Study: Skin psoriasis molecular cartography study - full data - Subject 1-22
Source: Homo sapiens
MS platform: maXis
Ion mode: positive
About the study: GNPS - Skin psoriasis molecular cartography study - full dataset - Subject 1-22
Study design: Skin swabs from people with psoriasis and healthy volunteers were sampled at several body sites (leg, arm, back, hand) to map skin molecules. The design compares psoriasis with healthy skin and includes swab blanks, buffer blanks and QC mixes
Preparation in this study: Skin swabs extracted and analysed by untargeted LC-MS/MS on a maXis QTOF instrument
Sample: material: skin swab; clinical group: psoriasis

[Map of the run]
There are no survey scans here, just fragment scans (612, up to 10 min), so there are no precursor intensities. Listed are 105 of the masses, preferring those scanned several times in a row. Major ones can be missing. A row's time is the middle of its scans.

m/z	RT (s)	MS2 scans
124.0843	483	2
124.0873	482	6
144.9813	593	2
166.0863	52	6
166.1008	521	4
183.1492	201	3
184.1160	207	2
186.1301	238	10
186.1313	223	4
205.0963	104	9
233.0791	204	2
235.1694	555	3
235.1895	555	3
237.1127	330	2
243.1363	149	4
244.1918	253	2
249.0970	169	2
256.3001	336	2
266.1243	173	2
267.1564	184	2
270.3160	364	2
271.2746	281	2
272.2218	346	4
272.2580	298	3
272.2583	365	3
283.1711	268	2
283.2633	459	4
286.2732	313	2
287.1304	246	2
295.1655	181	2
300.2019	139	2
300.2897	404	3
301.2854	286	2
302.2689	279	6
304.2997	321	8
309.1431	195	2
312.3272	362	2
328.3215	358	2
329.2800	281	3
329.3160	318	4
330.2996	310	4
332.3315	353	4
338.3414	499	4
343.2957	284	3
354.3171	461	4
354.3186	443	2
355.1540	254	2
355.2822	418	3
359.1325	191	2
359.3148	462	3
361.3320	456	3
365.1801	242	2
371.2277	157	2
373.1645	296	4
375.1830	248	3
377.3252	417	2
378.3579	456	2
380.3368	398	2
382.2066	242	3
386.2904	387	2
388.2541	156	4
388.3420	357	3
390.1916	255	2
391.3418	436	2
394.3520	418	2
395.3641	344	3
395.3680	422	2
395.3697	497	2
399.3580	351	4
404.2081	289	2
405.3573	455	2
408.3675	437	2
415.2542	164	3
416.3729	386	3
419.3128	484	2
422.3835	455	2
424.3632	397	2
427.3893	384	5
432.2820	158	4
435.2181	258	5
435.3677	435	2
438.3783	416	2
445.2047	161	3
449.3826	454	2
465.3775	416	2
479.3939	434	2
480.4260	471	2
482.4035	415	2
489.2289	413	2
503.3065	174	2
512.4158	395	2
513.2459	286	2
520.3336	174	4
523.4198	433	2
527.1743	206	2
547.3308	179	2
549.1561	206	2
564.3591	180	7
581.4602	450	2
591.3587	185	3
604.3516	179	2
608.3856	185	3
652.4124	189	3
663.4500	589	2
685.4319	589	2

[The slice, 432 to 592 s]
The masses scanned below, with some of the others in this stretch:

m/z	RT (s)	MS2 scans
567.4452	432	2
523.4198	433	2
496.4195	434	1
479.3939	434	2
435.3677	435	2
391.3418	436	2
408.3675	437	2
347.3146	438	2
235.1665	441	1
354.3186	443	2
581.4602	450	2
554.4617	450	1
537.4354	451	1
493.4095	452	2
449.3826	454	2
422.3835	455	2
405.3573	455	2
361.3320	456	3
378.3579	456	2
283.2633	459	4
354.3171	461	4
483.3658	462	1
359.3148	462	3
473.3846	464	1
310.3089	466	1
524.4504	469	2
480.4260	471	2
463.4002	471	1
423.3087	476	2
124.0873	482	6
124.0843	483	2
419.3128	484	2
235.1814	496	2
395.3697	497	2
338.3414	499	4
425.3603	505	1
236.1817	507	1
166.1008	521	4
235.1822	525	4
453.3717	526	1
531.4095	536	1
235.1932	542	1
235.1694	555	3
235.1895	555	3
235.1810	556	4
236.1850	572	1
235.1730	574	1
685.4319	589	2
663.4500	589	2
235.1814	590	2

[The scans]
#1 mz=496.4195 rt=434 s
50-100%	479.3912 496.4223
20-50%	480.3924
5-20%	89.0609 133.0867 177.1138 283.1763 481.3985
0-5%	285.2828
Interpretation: [M+NH4]+ of C26H54O7; a weak lead is 3,6,9,12,15,18-Hexaoxadotriacontan-1-ol, CCCCCCCCCCCCCCOCCOCCOCCOCCOCCOCCO or something close to it. Class: Organooxygen compounds.
Fragment ions:
m/z 283.1763 C12H27O7+
m/z 479.3912 C26H55O7+ (loss of NH3)
m/z 496.4223 C26H58NO7+ (precursor)

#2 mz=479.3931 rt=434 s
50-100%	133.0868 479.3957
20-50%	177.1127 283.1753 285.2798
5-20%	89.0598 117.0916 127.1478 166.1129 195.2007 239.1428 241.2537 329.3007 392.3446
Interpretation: Elutes with scan 1, and the two masses fit one molecule, C26H54O7, as [M+NH4]+ there and [M+H]+ here. So this ion is probably C26H55O7+.
Fragment ions:
m/z 117.0916 C6H13O2+
m/z 127.1478 C9H19+
m/z 241.2537 C16H33O+
m/z 283.1753 C12H27O7+
m/z 285.2798 C18H37O2+
m/z 479.3957 C26H55O7+ (precursor)
Ranked candidates for C26H54O7 [M+H]+:
3,6,9,12,15,18-Hexaoxadotriacontan-1-ol, CCCCCCCCCCCCCCOCCOCCOCCOCCOCCOCCO 47%
something else 53%

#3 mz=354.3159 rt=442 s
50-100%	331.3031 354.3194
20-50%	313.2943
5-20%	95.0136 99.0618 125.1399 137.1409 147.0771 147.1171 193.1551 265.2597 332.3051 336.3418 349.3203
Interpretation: Fragments with one fitting formula: 147.1171 C11H15+, 95.0136 C5H3O2+. Formula: undetermined. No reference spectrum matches.

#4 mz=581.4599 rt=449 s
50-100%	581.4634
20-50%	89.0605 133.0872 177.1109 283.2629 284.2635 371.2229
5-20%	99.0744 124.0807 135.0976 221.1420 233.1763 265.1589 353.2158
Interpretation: Tentative composition C31H65O9+.

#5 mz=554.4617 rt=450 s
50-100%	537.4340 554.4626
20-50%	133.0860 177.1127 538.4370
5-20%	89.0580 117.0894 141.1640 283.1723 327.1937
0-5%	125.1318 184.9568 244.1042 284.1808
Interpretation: Tentative composition C29H64NO8+. This ion alone may not settle the call.
Fragment ions:
m/z 125.1318 C9H17+
m/z 141.1640 C10H21+
m/z 244.1042 C7H18NO8+
m/z 537.4340 C29H61O8+ (loss of NH3)
m/z 554.4626 C29H64NO8+ (precursor)

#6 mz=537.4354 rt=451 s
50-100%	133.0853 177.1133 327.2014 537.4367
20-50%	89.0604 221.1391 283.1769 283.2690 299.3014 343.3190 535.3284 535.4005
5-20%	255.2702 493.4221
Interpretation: Tentative composition C29H61O8+.

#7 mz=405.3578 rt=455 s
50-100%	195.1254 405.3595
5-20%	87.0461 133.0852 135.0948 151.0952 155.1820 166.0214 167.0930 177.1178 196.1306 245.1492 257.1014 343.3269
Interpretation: Tentative composition C23H49O5+.

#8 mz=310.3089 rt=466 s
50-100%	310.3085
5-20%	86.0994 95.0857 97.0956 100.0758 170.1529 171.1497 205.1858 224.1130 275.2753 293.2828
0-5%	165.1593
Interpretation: Tentative composition C20H40NO+. A better scan would help confirm this.

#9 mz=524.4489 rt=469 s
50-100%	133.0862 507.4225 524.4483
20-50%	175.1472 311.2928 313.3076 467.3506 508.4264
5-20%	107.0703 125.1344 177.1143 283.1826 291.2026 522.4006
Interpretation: Tentative composition C28H62NO7+. A better scan would help confirm this.

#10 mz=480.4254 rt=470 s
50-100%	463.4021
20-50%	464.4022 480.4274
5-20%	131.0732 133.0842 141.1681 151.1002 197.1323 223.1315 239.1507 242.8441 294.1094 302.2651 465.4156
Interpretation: Likely formula C26H54O6 ([M+NH4]+, ion C26H58NO6+). Class: Organooxygen compounds.
Fragment ions:
m/z 463.4021 C26H55O6+ (loss of NH3)
m/z 480.4274 C26H58NO6+ (precursor)
Ranked candidates for C26H54O6 [M+NH4]+:
2-[2-[2-[2-(2-hexadecoxyethoxy)ethoxy]ethoxy]ethoxy]ethanol, CCCCCCCCCCCCCCCCOCCOCCOCCOCCOCCO 46%
something else 54%

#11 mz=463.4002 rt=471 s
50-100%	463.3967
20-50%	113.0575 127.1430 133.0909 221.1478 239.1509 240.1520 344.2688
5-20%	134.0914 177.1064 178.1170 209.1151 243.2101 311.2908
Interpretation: Elutes with scan 10, and together they fit one molecule, C26H54O6, as [M+NH4]+ there and [M+H]+ here. That would make the ion C26H55O6+.

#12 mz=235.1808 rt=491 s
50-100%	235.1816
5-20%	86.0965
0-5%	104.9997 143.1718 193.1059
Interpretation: Likely formula C14H22N2O ([M+H]+, ion C14H23N2O+).
Fragment ions:
m/z 86.0965 C5H12N+
m/z 235.1816 C14H23N2O+ (precursor)

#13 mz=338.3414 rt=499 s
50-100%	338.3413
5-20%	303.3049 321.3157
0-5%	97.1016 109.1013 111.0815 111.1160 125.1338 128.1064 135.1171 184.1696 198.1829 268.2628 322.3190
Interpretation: Likely formula C22H43NO ([M+H]+, ion C22H44NO+). Class: Fatty Acyls.
Fragment ions:
m/z 97.1016 C7H13+
m/z 109.1013 C8H13+
m/z 111.0815 C7H11O+
m/z 111.1160 C8H15+
m/z 128.1064 C7H14NO+
m/z 135.1171 C10H15+
m/z 184.1696 C11H22NO+
m/z 268.2628 C17H34NO+ (loss of C5H10)
m/z 303.3049 C22H39+ (loss of H2O + NH3)
m/z 321.3157 C22H41O+ (loss of NH3)
m/z 338.3413 C22H44NO+ (precursor)

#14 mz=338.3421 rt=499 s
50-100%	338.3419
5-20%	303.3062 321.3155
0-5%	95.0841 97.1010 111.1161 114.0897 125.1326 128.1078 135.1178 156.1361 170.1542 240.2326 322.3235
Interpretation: Likely formula C22H43NO ([M+H]+, ion C22H44NO+). Class: Fatty Acyls.
Fragment ions:
m/z 97.1010 C7H13+
m/z 111.1161 C8H15+
m/z 125.1326 C9H17+
m/z 128.1078 C7H14NO+
m/z 135.1178 C10H15+
m/z 170.1542 C10H20NO+
m/z 240.2326 C15H30NO+ (loss of C7H14)
m/z 303.3062 C22H39+ (loss of H2O + NH3)
m/z 321.3155 C22H41O+ (loss of NH3)
m/z 338.3419 C22H44NO+ (precursor)

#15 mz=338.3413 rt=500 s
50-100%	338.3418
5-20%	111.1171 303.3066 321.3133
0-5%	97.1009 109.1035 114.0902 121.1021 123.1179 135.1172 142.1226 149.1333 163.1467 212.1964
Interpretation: Likely formula C22H43NO ([M+H]+, ion C22H44NO+). Class: Fatty Acyls.
Fragment ions:
m/z 97.1009 C7H13+
m/z 111.1171 C8H15+
m/z 114.0902 C6H12NO+
m/z 121.1021 C9H13+
m/z 123.1179 C9H15+
m/z 135.1172 C10H15+
m/z 142.1226 C8H16NO+
m/z 149.1333 C11H17+
m/z 303.3066 C22H39+ (loss of H2O + NH3)
m/z 321.3133 C22H41O+ (loss of NH3)
m/z 338.3418 C22H44NO+ (precursor)

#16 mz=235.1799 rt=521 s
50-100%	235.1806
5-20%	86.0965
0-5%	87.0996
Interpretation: Likely formula C14H22N2O ([M+H]+, ion C14H23N2O+).
Fragment ions:
m/z 86.0965 C5H12N+
m/z 235.1806 C14H23N2O+ (precursor)

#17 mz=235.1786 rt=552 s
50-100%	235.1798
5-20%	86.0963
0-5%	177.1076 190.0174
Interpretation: Likely formula C14H22N2O ([M+H]+, ion C14H23N2O+). A better scan would help confirm this.
Fragment ions:
m/z 86.0963 C5H12N+
m/z 235.1798 C14H23N2O+ (precursor)

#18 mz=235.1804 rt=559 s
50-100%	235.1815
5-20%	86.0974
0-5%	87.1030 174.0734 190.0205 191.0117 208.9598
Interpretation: Likely formula C14H22N2O ([M+H]+, ion C14H23N2O+).
Fragment ions:
m/z 86.0974 C5H12N+
m/z 235.1815 C14H23N2O+ (precursor)

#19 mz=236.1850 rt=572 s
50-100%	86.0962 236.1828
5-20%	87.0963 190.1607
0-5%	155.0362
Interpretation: Tentative composition C14H23N2O+. What was isolated is the M+1 isotope of that ion.

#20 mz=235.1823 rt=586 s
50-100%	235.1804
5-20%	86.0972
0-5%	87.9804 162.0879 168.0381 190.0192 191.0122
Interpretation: Likely formula C14H22N2O ([M+H]+, ion C14H23N2O+). A better scan would help confirm this.
Fragment ions:
m/z 86.0972 C5H12N+
m/z 235.1804 C14H23N2O+ (precursor)

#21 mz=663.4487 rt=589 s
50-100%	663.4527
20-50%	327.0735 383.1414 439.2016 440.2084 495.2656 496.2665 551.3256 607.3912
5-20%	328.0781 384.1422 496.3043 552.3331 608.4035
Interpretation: Level 3: C42H63O4P | [M+H]+ | Tris(2,4-di-tert-butylphenyl)phosphate or isomer | CC(C)(C)c1ccc(OP(=O)(Oc2ccc(C(C)(C)C)cc2C(C)(C)C)Oc2ccc(C(C)(C)C)cc2C(C)(C)C)c(C(C)(C)C)c1. (Organic acids and derivatives > Organic phosphoric acids and derivatives).
Fragment ions:
m/z 383.1414 C22H24O4P+
m/z 439.2016 C26H32O4P+
m/z 440.2084 C26H33O4P+•
m/z 495.2656 C30H40O4P+
m/z 551.3256 C34H48O4P+
m/z 552.3331 C34H49O4P+•
m/z 607.3912 C38H56O4P+ (loss of C4H8)
m/z 663.4527 C42H64O4P+ (precursor)

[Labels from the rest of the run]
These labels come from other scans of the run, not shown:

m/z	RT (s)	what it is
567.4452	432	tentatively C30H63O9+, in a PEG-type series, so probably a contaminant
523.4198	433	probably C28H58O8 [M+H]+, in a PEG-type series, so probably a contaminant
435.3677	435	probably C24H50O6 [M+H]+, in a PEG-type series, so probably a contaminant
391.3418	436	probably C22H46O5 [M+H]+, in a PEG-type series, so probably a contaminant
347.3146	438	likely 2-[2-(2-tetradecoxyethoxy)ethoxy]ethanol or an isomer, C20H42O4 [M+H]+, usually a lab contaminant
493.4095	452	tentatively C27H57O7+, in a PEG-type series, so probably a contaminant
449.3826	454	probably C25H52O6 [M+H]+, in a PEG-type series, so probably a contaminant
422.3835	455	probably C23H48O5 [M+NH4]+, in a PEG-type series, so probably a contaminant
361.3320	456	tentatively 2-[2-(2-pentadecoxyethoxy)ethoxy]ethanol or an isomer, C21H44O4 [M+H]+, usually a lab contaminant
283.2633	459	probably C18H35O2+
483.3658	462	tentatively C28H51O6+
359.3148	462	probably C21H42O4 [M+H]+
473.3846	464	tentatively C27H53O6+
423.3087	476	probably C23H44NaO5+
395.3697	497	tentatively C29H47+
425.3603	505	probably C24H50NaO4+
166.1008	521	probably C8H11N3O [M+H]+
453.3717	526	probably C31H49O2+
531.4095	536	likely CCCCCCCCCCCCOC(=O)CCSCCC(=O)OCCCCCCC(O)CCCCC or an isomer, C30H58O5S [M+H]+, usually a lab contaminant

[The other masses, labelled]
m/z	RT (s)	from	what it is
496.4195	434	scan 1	tentatively 3,6,9,12,15,18-Hexaoxadotriacontan-1-ol or an isomer, C26H54O7 [M+NH4]+, usually a lab contaminant
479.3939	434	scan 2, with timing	probably [M+H]+ of the molecule that gives 496.4195 (tentatively 3,6,9,12,15,18-Hexaoxadotriacontan-1-ol or an isomer), usually a lab contaminant
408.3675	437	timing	probably [M+NH4]+ of the molecule that gives 391.3418 (C22H46O5), in a PEG-type series, so probably a contaminant
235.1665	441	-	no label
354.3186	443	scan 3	no label
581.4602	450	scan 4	tentatively C31H65O9+, in a PEG-type series, so probably a contaminant
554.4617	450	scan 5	tentatively C29H64NO8+, in a PEG-type series, so probably a contaminant
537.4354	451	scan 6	tentatively C29H61O8+, in a PEG-type series, so probably a contaminant
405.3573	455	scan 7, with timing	probably [M+H]+ of the molecule that gives 422.3835 (C23H48O5), in a PEG-type series, so probably a contaminant
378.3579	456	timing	probably [M+NH4]+ of the molecule that gives 361.3320 (tentatively 2-[2-(2-pentadecoxyethoxy)ethoxy]ethanol or an isomer), usually a lab contaminant
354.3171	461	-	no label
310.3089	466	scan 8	tentatively C20H40NO+
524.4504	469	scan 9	tentatively C28H62NO7+
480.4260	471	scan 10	probably C26H54O6 [M+NH4]+
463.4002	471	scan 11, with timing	probably [M+H]+ of the molecule that gives 480.4260 (C26H54O6)
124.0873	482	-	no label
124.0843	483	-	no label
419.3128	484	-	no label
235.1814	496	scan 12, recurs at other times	probably C14H22N2O [M+H]+ (perhaps background, or a peak's tail)
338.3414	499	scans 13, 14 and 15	probably C22H43NO [M+H]+
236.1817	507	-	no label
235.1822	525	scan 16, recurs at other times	probably C14H22N2O [M+H]+ (perhaps background, or a peak's tail)
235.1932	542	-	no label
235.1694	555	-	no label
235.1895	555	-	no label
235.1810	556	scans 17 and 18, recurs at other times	probably C14H22N2O [M+H]+ (perhaps background, or a peak's tail)
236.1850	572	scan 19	perhaps an isotope peak of C14H23N2O+
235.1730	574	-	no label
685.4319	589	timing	probably [M+Na]+ of the molecule that gives 663.4500 (tentatively Tris(2,4-di-tert-butylphenyl)phosphate or an isomer), usually a lab contaminant
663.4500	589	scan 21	tentatively Tris(2,4-di-tert-butylphenyl)phosphate or an isomer, C42H63O4P [M+H]+, usually a lab contaminant
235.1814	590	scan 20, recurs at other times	probably C14H22N2O [M+H]+ (perhaps background, or a peak's tail)

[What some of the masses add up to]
- At 434 s, 2 masses probably come from one molecule, tentatively 3,6,9,12,15,18-Hexaoxadotriacontan-1-ol or an isomer (C26H54O7), usually a lab contaminant: 496.4195 [M+NH4]+ and 479.3939 [M+H]+.
- At 436 s, 2 masses probably come from one molecule, C22H46O5, in a PEG-type series, so probably a contaminant: 391.3418 [M+H]+ and 408.3675 [M+NH4]+.
- At 455 s, 2 masses probably come from one molecule, C23H48O5, in a PEG-type series, so probably a contaminant: 422.3835 [M+NH4]+ and 405.3573 [M+H]+.
- At 456 s, 2 masses probably come from one molecule, tentatively 2-[2-(2-pentadecoxyethoxy)ethoxy]ethanol or an isomer (C21H44O4), usually a lab contaminant: 361.3320 [M+H]+ and 378.3579 [M+NH4]+.
- At 471 s, 2 masses probably come from one molecule, C26H54O6: 480.4260 [M+NH4]+ and 463.4002 [M+H]+.
- At 589 s, 2 masses probably come from one molecule, tentatively Tris(2,4-di-tert-butylphenyl)phosphate or an isomer (C42H63O4P), usually a lab contaminant: 663.4500 [M+H]+ and 685.4319 [M+Na]+.